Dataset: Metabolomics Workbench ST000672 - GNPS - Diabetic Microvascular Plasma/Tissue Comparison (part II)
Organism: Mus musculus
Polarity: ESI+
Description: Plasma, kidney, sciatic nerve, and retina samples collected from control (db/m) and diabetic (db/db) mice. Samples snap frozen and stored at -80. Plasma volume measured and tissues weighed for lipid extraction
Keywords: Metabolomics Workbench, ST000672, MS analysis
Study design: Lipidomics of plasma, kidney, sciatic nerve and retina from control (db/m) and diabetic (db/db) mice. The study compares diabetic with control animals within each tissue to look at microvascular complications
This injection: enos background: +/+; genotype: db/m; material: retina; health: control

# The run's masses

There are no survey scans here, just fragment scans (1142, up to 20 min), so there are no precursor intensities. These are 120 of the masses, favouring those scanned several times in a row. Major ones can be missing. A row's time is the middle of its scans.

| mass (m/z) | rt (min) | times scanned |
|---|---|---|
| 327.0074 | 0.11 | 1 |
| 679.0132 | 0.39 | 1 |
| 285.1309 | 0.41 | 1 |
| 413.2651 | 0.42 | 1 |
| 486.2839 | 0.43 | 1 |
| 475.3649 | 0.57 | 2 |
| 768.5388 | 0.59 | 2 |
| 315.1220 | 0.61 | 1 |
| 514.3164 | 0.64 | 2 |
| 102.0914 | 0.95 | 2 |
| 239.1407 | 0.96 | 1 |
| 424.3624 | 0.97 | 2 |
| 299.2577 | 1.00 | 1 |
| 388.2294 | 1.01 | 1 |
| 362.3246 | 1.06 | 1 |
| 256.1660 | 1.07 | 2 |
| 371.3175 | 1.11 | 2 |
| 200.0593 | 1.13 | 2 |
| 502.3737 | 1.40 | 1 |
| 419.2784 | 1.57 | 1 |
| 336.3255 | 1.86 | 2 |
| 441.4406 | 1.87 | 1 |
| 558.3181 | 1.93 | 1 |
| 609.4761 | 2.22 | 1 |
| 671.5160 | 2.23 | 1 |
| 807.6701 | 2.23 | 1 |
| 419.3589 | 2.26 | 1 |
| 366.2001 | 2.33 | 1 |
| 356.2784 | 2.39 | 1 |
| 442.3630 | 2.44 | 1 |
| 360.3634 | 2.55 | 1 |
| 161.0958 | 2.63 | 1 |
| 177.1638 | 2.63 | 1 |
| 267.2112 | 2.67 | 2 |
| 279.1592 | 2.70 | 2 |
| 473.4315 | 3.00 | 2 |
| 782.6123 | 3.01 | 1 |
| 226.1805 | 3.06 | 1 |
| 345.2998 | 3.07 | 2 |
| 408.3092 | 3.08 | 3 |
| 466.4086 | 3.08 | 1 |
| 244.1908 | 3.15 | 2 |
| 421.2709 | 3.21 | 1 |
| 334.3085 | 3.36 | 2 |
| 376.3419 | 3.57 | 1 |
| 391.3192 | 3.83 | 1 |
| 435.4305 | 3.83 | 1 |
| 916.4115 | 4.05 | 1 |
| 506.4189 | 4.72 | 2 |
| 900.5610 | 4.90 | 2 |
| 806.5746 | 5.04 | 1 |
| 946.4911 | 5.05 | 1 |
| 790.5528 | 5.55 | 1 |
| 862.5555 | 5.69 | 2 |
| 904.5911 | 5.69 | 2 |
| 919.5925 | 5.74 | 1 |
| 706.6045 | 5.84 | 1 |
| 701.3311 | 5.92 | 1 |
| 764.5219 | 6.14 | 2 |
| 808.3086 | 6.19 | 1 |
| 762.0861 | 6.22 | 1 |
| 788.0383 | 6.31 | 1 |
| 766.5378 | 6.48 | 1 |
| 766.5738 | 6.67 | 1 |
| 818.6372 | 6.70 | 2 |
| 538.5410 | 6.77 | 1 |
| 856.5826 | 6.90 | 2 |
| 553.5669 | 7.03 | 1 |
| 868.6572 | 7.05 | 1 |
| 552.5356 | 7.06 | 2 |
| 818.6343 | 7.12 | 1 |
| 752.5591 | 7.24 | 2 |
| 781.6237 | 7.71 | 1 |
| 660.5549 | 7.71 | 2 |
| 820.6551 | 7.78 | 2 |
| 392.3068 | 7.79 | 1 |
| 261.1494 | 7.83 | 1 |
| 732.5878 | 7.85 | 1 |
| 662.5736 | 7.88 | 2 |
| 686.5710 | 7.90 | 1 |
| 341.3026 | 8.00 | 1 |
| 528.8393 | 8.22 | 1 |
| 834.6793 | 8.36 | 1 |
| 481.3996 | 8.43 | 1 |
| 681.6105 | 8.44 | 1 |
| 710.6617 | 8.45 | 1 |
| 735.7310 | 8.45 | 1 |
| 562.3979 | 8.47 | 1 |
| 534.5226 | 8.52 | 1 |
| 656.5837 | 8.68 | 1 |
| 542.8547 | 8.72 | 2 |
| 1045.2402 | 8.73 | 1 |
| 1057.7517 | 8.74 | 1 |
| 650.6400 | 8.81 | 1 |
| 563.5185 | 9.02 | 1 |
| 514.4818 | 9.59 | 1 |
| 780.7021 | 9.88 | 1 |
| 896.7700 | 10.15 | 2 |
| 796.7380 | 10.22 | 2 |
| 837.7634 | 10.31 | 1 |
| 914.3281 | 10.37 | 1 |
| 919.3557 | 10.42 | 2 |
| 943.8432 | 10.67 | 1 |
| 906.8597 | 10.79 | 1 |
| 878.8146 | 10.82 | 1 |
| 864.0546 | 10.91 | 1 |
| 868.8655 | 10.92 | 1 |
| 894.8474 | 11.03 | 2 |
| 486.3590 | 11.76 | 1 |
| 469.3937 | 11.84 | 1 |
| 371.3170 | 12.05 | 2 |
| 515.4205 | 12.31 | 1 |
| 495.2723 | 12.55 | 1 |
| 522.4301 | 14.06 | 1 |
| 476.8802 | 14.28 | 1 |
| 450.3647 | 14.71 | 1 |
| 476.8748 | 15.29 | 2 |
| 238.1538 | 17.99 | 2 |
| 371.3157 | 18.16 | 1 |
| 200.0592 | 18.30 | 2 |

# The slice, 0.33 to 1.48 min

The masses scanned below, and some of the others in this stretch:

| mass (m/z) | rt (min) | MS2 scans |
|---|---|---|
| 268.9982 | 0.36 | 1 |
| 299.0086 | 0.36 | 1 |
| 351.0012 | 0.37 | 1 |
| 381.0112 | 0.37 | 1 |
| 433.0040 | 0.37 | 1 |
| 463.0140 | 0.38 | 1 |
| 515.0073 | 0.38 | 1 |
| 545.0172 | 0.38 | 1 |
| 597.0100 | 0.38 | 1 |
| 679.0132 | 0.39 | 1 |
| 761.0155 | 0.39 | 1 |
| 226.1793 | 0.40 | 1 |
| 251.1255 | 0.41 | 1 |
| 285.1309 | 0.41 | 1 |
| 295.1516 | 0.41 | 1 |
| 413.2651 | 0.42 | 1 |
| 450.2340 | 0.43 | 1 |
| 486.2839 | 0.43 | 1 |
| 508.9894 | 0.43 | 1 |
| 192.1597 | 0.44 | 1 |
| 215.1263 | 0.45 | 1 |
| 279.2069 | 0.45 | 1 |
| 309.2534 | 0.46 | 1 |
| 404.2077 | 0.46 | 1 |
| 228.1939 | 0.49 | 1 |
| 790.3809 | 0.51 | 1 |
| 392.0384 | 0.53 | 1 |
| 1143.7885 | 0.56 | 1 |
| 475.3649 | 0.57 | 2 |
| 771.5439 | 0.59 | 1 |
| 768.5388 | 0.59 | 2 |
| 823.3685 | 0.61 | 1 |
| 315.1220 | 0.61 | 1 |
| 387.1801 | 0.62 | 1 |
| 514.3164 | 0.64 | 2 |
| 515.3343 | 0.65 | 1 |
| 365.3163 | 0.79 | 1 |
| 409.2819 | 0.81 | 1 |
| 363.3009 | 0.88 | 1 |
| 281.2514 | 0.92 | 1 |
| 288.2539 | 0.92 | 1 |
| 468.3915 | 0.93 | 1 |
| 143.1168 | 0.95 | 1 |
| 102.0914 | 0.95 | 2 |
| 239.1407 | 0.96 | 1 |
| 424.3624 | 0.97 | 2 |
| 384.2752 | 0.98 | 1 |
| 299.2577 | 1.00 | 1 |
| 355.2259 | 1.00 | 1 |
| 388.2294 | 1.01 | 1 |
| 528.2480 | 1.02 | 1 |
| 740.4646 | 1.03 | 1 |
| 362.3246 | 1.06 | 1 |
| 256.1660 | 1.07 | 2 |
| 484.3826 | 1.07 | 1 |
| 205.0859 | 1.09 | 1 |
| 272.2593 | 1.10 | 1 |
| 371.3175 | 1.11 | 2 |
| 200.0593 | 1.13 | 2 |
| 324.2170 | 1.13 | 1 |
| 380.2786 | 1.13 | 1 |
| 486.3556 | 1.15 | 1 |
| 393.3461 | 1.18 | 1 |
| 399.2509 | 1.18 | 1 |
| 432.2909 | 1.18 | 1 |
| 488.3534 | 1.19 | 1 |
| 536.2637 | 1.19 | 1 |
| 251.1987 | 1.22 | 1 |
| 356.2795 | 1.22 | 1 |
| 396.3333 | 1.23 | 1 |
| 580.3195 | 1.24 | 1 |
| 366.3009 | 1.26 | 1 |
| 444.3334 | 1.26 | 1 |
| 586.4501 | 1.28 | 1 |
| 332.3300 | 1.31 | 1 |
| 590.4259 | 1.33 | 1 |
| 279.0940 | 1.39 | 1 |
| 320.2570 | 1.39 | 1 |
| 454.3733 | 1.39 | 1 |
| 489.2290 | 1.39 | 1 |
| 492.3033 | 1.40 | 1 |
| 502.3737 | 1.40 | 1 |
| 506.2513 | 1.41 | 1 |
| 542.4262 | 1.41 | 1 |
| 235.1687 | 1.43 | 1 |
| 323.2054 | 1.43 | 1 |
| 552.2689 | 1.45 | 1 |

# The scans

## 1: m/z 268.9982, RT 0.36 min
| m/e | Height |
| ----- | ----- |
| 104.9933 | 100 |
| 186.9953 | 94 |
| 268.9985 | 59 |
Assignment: Likely salt cluster ion: C6H9O6Na4+. (p = 0.97)

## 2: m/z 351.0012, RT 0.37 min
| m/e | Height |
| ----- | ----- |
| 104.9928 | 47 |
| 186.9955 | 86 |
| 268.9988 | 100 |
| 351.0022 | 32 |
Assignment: Likely salt cluster ion: C8H12O8Na5+. (p = 0.88)

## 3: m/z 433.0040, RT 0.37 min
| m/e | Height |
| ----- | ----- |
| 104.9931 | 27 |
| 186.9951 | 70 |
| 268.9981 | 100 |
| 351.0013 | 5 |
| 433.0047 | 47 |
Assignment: Likely salt cluster ion: C10H15O10Na6+. (p = 0.83)

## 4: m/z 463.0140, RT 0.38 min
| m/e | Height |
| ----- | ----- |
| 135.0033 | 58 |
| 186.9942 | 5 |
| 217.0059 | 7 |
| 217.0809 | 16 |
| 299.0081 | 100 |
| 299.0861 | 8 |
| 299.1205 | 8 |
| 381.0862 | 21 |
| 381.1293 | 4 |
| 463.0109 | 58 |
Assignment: Formula candidates: C11H17N2O14P2+, score 0.12. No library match.

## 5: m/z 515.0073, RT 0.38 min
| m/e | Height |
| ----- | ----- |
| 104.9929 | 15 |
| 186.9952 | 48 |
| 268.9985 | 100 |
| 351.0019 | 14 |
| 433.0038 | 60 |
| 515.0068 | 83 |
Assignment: Likely salt cluster ion: C12H18O12Na7+. (p = 0.92)

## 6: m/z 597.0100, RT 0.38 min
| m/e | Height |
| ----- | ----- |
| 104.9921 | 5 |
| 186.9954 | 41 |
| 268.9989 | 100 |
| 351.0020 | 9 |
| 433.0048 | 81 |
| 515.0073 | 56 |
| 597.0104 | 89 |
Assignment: Likely salt cluster ion: C14H21O14Na8+. (p = 0.87)

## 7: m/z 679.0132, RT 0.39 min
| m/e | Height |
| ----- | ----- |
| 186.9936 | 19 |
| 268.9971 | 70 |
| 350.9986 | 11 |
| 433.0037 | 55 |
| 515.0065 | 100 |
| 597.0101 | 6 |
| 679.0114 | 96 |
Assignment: Likely salt cluster ion: C16H24O16Na9+. (p = 0.87)

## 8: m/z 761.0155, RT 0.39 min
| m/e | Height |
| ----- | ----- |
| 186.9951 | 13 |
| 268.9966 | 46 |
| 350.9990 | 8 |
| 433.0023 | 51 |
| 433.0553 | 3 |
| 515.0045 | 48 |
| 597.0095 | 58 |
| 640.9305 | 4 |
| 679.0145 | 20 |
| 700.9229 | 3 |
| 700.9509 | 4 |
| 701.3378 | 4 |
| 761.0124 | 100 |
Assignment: Likely salt cluster ion: C18H27O18Na10+. (p = 0.86)

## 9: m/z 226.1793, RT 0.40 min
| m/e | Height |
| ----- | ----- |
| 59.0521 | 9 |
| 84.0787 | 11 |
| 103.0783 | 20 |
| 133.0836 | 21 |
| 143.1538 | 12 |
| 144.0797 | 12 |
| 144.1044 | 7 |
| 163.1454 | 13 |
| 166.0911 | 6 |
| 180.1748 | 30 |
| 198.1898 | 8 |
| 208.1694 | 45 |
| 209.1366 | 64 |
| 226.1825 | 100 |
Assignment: Mass differences fit H2O to 208.1694, CH2O2 to 180.1748. Formula: undetermined. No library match.

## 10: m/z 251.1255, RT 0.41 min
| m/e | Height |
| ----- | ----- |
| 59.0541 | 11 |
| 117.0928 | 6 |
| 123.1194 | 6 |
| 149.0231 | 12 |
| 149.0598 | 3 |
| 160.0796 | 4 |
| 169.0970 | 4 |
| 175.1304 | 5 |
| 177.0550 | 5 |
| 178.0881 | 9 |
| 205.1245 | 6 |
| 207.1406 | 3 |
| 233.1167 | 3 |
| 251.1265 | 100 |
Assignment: Tentative composition C12H20NaO4+. This scan alone may not settle the call.

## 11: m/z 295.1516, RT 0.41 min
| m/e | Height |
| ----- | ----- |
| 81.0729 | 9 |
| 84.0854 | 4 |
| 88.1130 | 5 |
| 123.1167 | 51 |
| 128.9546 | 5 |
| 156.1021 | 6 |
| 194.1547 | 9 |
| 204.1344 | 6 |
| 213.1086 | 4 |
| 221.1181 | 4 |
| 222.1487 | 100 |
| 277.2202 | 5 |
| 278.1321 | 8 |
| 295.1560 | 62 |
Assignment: Small ions: 123.1167 C9H15+. Formula: undetermined. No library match.

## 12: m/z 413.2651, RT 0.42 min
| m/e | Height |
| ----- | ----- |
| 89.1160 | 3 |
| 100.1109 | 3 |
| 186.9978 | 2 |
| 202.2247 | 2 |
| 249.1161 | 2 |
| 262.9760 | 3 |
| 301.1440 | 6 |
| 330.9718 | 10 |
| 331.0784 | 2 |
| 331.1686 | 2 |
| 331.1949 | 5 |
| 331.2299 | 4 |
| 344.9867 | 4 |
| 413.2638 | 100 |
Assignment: Small ions: 100.1109 C6H14N+. Formula: undetermined. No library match.

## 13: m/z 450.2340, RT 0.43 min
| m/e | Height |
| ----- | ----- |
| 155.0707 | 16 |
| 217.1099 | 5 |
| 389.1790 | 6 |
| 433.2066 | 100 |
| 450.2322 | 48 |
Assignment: Likely 1,4,7,14,17,20-hexaoxacyclohexacosane-8,13,21,26-tetrone, O=C1CCCCC(=O)OCCOCCOC(=O)CCCCC(=O)OCCOCCO1 (C20H32O10, [M+NH4]+). (p = 0.74). Likely class: Carboxylic acids and derivatives.
Peak formulas, by exact mass: m/z 155.0707 C8H11O3+; m/z 389.1790 C18H29O9+ (loss of C2H7NO); m/z 433.2066 C20H33O10+ (loss of NH3); m/z 450.2322 C20H36NO10+ precursor
Ranked candidates for C20H32O10 [M+NH4]+: 1,4,7,14,17,20-hexaoxacyclohexacosane-8,13,21,26-tetrone, O=C1CCCCC(=O)OCCOCCOC(=O)CCCCC(=O)OCCOCCO1, p=0.74; other, p=0.26

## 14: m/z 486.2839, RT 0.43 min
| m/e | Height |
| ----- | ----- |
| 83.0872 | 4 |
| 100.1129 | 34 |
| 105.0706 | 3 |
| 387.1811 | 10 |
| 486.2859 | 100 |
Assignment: Small ions: 105.0706 C8H9+, 100.1129 C6H14N+. Formula candidates: C28H40NO6+, score 0.31; C21H45NO9P+, score 0.13. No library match.

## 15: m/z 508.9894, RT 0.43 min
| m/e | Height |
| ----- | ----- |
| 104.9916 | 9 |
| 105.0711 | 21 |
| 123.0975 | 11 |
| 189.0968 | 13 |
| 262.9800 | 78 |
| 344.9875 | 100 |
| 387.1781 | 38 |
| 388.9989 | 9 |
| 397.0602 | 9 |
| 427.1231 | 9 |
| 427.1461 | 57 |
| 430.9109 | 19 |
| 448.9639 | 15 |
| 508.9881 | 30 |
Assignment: Reads as inorganic or metal-containing ion. This scan alone may not settle the call. (p = 0.56)

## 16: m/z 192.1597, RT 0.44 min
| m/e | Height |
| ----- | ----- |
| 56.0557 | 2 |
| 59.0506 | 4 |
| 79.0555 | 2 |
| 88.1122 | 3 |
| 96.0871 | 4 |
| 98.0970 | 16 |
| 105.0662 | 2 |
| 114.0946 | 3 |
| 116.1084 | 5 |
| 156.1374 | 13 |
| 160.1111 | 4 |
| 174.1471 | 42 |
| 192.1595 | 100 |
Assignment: Small ions: 88.1122 C5H14N+. Formula: undetermined. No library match.

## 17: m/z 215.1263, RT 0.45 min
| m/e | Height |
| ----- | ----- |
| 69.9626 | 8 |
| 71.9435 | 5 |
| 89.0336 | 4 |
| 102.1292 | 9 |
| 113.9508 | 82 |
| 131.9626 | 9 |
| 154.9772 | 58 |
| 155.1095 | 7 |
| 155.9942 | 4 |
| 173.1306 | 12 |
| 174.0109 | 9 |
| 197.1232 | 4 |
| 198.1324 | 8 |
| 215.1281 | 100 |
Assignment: Tentative composition C11H19O4+. This spectrum alone may not be enough to confirm it. Much of the strong signal is not assigned to this ion.

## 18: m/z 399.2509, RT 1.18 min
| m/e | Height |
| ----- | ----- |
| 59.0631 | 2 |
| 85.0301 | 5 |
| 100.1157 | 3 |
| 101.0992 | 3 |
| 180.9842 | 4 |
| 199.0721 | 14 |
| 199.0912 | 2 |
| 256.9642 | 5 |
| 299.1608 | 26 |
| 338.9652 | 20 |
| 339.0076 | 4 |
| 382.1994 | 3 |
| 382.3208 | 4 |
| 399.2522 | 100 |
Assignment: Likely Tri(butoxyethyl)phosphate, CCCCOCCOP(=O)(OCCOCCCC)OCCOCCCC or a close isomer (C18H39O7P, [M+H]+).

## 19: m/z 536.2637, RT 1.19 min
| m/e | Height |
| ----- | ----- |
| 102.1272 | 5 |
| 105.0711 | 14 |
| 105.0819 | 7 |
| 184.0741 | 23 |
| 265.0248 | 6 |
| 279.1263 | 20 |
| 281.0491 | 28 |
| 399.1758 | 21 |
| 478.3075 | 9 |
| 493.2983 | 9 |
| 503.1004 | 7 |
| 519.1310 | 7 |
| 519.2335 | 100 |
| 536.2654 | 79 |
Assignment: Small ions: 105.0711 C8H9+, 102.1272 C6H16N+. Formula candidates: C23H42N3O9S+, score 0.34; C24H43NO10P+, score 0.12. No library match.

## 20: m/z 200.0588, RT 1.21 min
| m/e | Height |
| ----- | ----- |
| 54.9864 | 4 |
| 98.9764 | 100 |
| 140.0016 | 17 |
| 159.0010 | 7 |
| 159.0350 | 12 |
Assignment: Likely calcium adduct ion: CaC7H14NO3+. (p = 0.58)

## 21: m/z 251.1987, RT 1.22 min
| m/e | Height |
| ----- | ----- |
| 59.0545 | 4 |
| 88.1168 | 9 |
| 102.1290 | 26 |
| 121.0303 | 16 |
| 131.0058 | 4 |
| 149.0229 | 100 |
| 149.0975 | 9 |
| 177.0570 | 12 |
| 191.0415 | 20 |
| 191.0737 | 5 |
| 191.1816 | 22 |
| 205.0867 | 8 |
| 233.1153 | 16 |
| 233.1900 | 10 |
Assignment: Tentative composition C16H27O2+. This scan alone may not settle the call.

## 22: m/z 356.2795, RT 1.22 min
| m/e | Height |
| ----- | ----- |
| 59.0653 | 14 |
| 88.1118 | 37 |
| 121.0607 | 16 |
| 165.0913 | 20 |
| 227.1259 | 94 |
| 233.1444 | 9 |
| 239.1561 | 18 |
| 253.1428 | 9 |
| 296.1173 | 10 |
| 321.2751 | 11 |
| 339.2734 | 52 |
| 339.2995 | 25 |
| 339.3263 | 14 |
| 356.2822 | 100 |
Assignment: Tentative composition C20H38NO4+.

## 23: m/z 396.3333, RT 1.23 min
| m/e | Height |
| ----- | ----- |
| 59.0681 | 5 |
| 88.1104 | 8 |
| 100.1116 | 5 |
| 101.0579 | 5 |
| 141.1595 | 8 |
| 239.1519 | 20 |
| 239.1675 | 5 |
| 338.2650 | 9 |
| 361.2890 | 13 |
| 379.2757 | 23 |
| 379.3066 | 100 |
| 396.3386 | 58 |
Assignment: Mass differences fit NH3 to 379.3066. Small ions: 100.1116 C6H14N+. Formula: undetermined. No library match.

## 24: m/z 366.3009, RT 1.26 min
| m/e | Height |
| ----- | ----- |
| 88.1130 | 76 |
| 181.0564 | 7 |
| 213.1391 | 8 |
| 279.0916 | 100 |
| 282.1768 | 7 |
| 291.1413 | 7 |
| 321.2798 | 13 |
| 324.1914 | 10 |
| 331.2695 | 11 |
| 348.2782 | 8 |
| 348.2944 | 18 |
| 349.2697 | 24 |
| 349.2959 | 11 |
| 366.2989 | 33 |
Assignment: Tentative composition C22H40NO3+.

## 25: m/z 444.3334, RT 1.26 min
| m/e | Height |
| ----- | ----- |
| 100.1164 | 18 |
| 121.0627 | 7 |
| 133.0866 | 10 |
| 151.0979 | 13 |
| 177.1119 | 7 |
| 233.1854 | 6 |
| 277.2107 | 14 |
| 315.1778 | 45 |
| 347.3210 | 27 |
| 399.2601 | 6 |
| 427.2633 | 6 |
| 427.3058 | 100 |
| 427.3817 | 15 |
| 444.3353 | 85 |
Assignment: Tentative composition C24H46NO6+. This scan alone may not settle the call. (p = 0.65).
Peak formulas, by exact mass: m/z 347.3210 C23H41NO+•; m/z 427.3058 C24H43O6+ (loss of NH3); m/z 444.3353 C24H46NO6+ precursor

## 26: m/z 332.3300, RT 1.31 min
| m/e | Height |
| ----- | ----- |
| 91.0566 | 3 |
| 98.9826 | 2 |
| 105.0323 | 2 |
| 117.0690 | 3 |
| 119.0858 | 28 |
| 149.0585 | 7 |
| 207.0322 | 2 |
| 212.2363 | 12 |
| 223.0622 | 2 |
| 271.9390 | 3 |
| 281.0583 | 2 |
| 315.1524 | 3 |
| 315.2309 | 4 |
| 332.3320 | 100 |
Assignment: Tentatively dodecyl-[(4-ethylphenyl)methyl]-dimethylazanium, CCCCCCCCCCCC[N+](C)(C)Cc1ccc(CC)cc1 or a related isomer (C23H42N, [M]+). (p = 0.57).
Peak formulas, by exact mass: m/z 117.0690 C9H9+; m/z 119.0858 C9H11+; m/z 212.2363 C14H30N+; m/z 332.3320 C23H42N+ precursor

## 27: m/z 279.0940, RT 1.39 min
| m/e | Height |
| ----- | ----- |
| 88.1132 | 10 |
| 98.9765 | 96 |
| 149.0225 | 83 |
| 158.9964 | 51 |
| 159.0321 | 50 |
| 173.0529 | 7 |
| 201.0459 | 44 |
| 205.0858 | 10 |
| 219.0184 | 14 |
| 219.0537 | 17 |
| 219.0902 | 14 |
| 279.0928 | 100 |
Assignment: The ion is C18H16OP+. Much of the strong signal is not assigned to this ion.

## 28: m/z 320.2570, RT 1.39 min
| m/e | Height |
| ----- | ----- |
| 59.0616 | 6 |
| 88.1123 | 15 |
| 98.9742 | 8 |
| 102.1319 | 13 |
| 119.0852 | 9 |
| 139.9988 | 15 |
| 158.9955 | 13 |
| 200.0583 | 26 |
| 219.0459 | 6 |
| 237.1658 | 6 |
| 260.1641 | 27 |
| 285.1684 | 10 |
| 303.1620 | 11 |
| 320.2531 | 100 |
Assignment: Tentative composition C20H34NO2+. This scan alone may not settle the call.

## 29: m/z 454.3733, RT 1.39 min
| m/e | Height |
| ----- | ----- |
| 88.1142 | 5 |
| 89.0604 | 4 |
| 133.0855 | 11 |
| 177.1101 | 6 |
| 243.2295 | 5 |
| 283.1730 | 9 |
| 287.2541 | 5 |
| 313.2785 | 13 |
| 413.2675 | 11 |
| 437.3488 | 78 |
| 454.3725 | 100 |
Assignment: Mass differences fit NH3 to 437.3488. Small ions: 89.0604 C4H9O2+. Formula: undetermined. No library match.

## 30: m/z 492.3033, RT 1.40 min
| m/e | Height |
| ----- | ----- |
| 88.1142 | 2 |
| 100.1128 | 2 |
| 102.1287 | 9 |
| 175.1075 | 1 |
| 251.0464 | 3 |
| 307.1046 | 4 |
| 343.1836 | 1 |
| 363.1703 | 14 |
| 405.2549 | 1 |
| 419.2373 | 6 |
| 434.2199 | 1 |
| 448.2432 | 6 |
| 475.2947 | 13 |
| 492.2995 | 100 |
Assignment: Small ions: 102.1287 C6H16N+, 100.1128 C6H14N+. Formula: undetermined. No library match.

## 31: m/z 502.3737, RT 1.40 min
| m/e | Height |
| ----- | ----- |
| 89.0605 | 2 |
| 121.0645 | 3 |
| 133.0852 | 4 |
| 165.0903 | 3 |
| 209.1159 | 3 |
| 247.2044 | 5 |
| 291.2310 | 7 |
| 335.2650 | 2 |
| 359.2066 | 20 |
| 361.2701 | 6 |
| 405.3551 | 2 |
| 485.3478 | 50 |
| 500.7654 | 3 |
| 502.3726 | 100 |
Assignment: Ion C27H52NO7+, likely [M+NH4]+ of C27H48O7; structure open. (p = 0.89). Likely class: Benzene and substituted derivatives.
Peak formulas, by exact mass: m/z 121.0645 C8H9O+; m/z 165.0903 C10H13O2+; m/z 209.1159 C12H17O3+; m/z 247.2044 C17H27O+; m/z 359.2066 C18H31O7+; m/z 405.3551 C23H49O5+ (loss of C4H3NO2); m/z 485.3478 C27H49O7+ (loss of NH3); m/z 502.3726 C27H52NO7+ precursor
Ranked candidates for C27H48O7 [M+NH4]+: CCCCCCC(C)(C)c1ccc(OCCOCCOCCOCCOCCOCCO)cc1, p=0.13; CCCCCCCCCc1ccc(OCCOCCOCCOCCOCCOCCO)cc1, p=0.12; other, p=0.75

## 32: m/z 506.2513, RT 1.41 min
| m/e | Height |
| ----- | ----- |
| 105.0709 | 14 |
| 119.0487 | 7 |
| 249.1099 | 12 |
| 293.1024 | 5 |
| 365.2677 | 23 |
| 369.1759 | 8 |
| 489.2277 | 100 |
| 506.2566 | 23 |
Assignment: Tentative composition C30H36NO6+. (p = 0.57).
Peak formulas, by exact mass: m/z 105.0709 C8H9+; m/z 119.0487 C8H7O+; m/z 293.1024 C15H17O6+; m/z 489.2277 C30H33O6+ (loss of NH3); m/z 506.2566 C30H36NO6+ precursor

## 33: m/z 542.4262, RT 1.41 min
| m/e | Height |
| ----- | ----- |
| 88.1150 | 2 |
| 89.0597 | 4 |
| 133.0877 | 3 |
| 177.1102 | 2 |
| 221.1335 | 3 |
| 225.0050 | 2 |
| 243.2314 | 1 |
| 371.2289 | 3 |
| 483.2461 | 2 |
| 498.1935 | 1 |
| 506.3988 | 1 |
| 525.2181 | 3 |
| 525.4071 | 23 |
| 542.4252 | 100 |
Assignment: Tentative composition C27H60NO9+.

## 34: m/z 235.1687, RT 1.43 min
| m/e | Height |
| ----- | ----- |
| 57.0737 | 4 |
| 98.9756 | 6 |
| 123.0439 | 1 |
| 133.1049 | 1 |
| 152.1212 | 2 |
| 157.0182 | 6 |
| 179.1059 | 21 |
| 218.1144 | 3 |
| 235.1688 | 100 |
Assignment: Ion C15H23O2+, likely [M+H]+ of C15H22O2; structure open. (p = 0.86).
Peak formulas, by exact mass: m/z 123.0439 C7H7O2+; m/z 179.1059 C11H15O2+ (loss of C4H8); m/z 235.1688 C15H23O2+ precursor
Ranked candidates for C15H22O2 [M+H]+: 3,5-Ditert-butyl-4-hydroxybenzaldehyde, CC(C)(C)c1cc(C=O)cc(C(C)(C)C)c1O, p=0.36; 3,5-Di-tert-butylsalicylaldehyde, CC(C)(C)c1cc(C=O)c(O)c(C(C)(C)C)c1, p=0.04; other, p=0.60

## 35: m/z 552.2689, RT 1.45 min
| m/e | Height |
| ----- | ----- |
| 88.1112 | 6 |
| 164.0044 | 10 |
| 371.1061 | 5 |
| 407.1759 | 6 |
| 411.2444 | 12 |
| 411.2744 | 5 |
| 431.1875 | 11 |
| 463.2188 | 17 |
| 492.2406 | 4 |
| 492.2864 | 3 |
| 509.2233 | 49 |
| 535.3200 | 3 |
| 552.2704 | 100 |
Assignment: Tentative composition C26H44NNaO8P+.

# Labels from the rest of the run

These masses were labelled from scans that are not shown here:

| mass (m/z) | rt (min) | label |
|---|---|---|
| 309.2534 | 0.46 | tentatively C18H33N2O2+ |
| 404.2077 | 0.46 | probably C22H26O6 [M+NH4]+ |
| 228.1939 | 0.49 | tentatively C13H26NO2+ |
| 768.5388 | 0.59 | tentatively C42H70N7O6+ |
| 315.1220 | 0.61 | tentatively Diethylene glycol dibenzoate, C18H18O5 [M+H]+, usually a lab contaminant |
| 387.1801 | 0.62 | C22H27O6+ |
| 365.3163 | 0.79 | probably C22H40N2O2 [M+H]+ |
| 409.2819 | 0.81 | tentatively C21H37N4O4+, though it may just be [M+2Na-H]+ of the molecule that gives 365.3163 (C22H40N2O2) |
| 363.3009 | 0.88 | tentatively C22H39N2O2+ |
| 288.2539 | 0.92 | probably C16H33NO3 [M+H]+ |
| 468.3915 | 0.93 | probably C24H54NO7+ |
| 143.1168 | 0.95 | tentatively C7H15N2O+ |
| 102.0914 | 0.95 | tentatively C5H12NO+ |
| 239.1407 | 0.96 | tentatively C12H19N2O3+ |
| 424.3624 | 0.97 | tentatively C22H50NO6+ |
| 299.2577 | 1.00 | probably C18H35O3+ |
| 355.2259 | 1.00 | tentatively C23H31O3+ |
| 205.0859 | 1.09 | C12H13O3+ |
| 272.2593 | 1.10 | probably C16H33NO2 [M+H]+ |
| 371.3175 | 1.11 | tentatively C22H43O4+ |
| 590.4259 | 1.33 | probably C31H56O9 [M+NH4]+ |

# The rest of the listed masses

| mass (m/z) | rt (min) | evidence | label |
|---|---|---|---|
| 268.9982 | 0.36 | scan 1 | probably a salt cluster ion |
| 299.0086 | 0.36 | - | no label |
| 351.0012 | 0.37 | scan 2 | probably a salt cluster ion |
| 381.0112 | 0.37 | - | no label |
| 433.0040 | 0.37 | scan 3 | probably a salt cluster ion |
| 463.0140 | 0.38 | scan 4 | no label |
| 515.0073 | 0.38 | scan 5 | probably a salt cluster ion |
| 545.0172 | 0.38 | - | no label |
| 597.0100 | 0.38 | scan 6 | probably a salt cluster ion |
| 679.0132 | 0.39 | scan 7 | probably a salt cluster ion |
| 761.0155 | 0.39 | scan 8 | probably a salt cluster ion |
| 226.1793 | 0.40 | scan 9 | no label |
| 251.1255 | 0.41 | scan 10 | tentatively C12H20NaO4+ |
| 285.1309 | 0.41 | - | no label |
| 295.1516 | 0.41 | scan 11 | no label |
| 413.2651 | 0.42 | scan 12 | no label |
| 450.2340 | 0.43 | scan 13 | likely 1,4,7,14,17,20-hexaoxacyclohexacosane-8,13,21,26-tetrone, C20H32O10 [M+NH4]+, usually a lab contaminant |
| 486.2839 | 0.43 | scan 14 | no label |
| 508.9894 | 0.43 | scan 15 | probably an inorganic or metal-containing ion |
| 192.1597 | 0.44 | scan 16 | no label |
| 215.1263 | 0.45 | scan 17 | tentatively C11H19O4+ (the spectrum may be mixed) |
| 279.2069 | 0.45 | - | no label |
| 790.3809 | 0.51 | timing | probably [2M+NH4]+ of the molecule that gives 404.2077 (C22H26O6) |
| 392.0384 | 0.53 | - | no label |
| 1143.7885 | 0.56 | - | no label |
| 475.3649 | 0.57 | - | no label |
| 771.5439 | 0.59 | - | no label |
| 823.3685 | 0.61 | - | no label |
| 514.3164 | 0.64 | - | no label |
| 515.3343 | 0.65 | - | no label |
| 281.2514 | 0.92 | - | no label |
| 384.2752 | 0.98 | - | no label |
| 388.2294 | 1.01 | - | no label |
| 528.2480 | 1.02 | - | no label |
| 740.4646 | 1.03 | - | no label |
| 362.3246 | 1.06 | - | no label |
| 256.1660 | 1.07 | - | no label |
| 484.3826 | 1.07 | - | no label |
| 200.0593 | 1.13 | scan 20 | probably a calcium adduct ion |
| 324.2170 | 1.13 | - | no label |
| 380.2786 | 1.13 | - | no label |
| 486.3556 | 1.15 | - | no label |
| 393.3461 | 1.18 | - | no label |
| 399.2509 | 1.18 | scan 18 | likely Tri(butoxyethyl)phosphate or an isomer, C18H39O7P [M+H]+, usually a lab contaminant |
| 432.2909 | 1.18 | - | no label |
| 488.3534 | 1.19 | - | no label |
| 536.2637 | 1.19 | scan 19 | no label |
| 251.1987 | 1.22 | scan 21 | tentatively C16H27O2+ |
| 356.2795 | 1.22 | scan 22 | tentatively C20H38NO4+ |
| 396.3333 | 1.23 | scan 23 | no label |
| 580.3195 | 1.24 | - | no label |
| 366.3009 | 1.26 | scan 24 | tentatively C22H40NO3+ |
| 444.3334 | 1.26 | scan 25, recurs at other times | tentatively C24H46NO6+ (perhaps background, or a peak's tail) |
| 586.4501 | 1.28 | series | likely an ethoxylated polymer, one of a series 44.026 Da apart in neutral mass |
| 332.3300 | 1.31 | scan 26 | tentatively dodecyl-[(4-ethylphenyl)methyl]-dimethylazanium or an isomer, C23H42N [M]+, usually a lab contaminant |
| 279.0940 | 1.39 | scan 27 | probably C18H16OP+ (the spectrum may be mixed) |
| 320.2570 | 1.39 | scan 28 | tentatively C20H34NO2+ |
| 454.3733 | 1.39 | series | likely an ethoxylated polymer, one of a series 44.026 Da apart in neutral mass |
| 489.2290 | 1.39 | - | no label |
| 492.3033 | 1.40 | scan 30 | no label |
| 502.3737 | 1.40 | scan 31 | probably C27H48O7 [M+NH4]+ |
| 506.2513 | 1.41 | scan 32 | tentatively C30H36NO6+ |
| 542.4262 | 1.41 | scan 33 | tentatively C27H60NO9+, in a PEG-type series, so probably a contaminant |
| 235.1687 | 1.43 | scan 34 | probably C15H22O2 [M+H]+ |
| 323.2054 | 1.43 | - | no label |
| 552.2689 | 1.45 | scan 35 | tentatively C26H44NNaO8P+ |

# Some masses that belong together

- At 0.46 min, 2 masses probably come from one molecule, C22H26O6: 404.2077 [M+NH4]+ and 790.3809 [2M+NH4]+.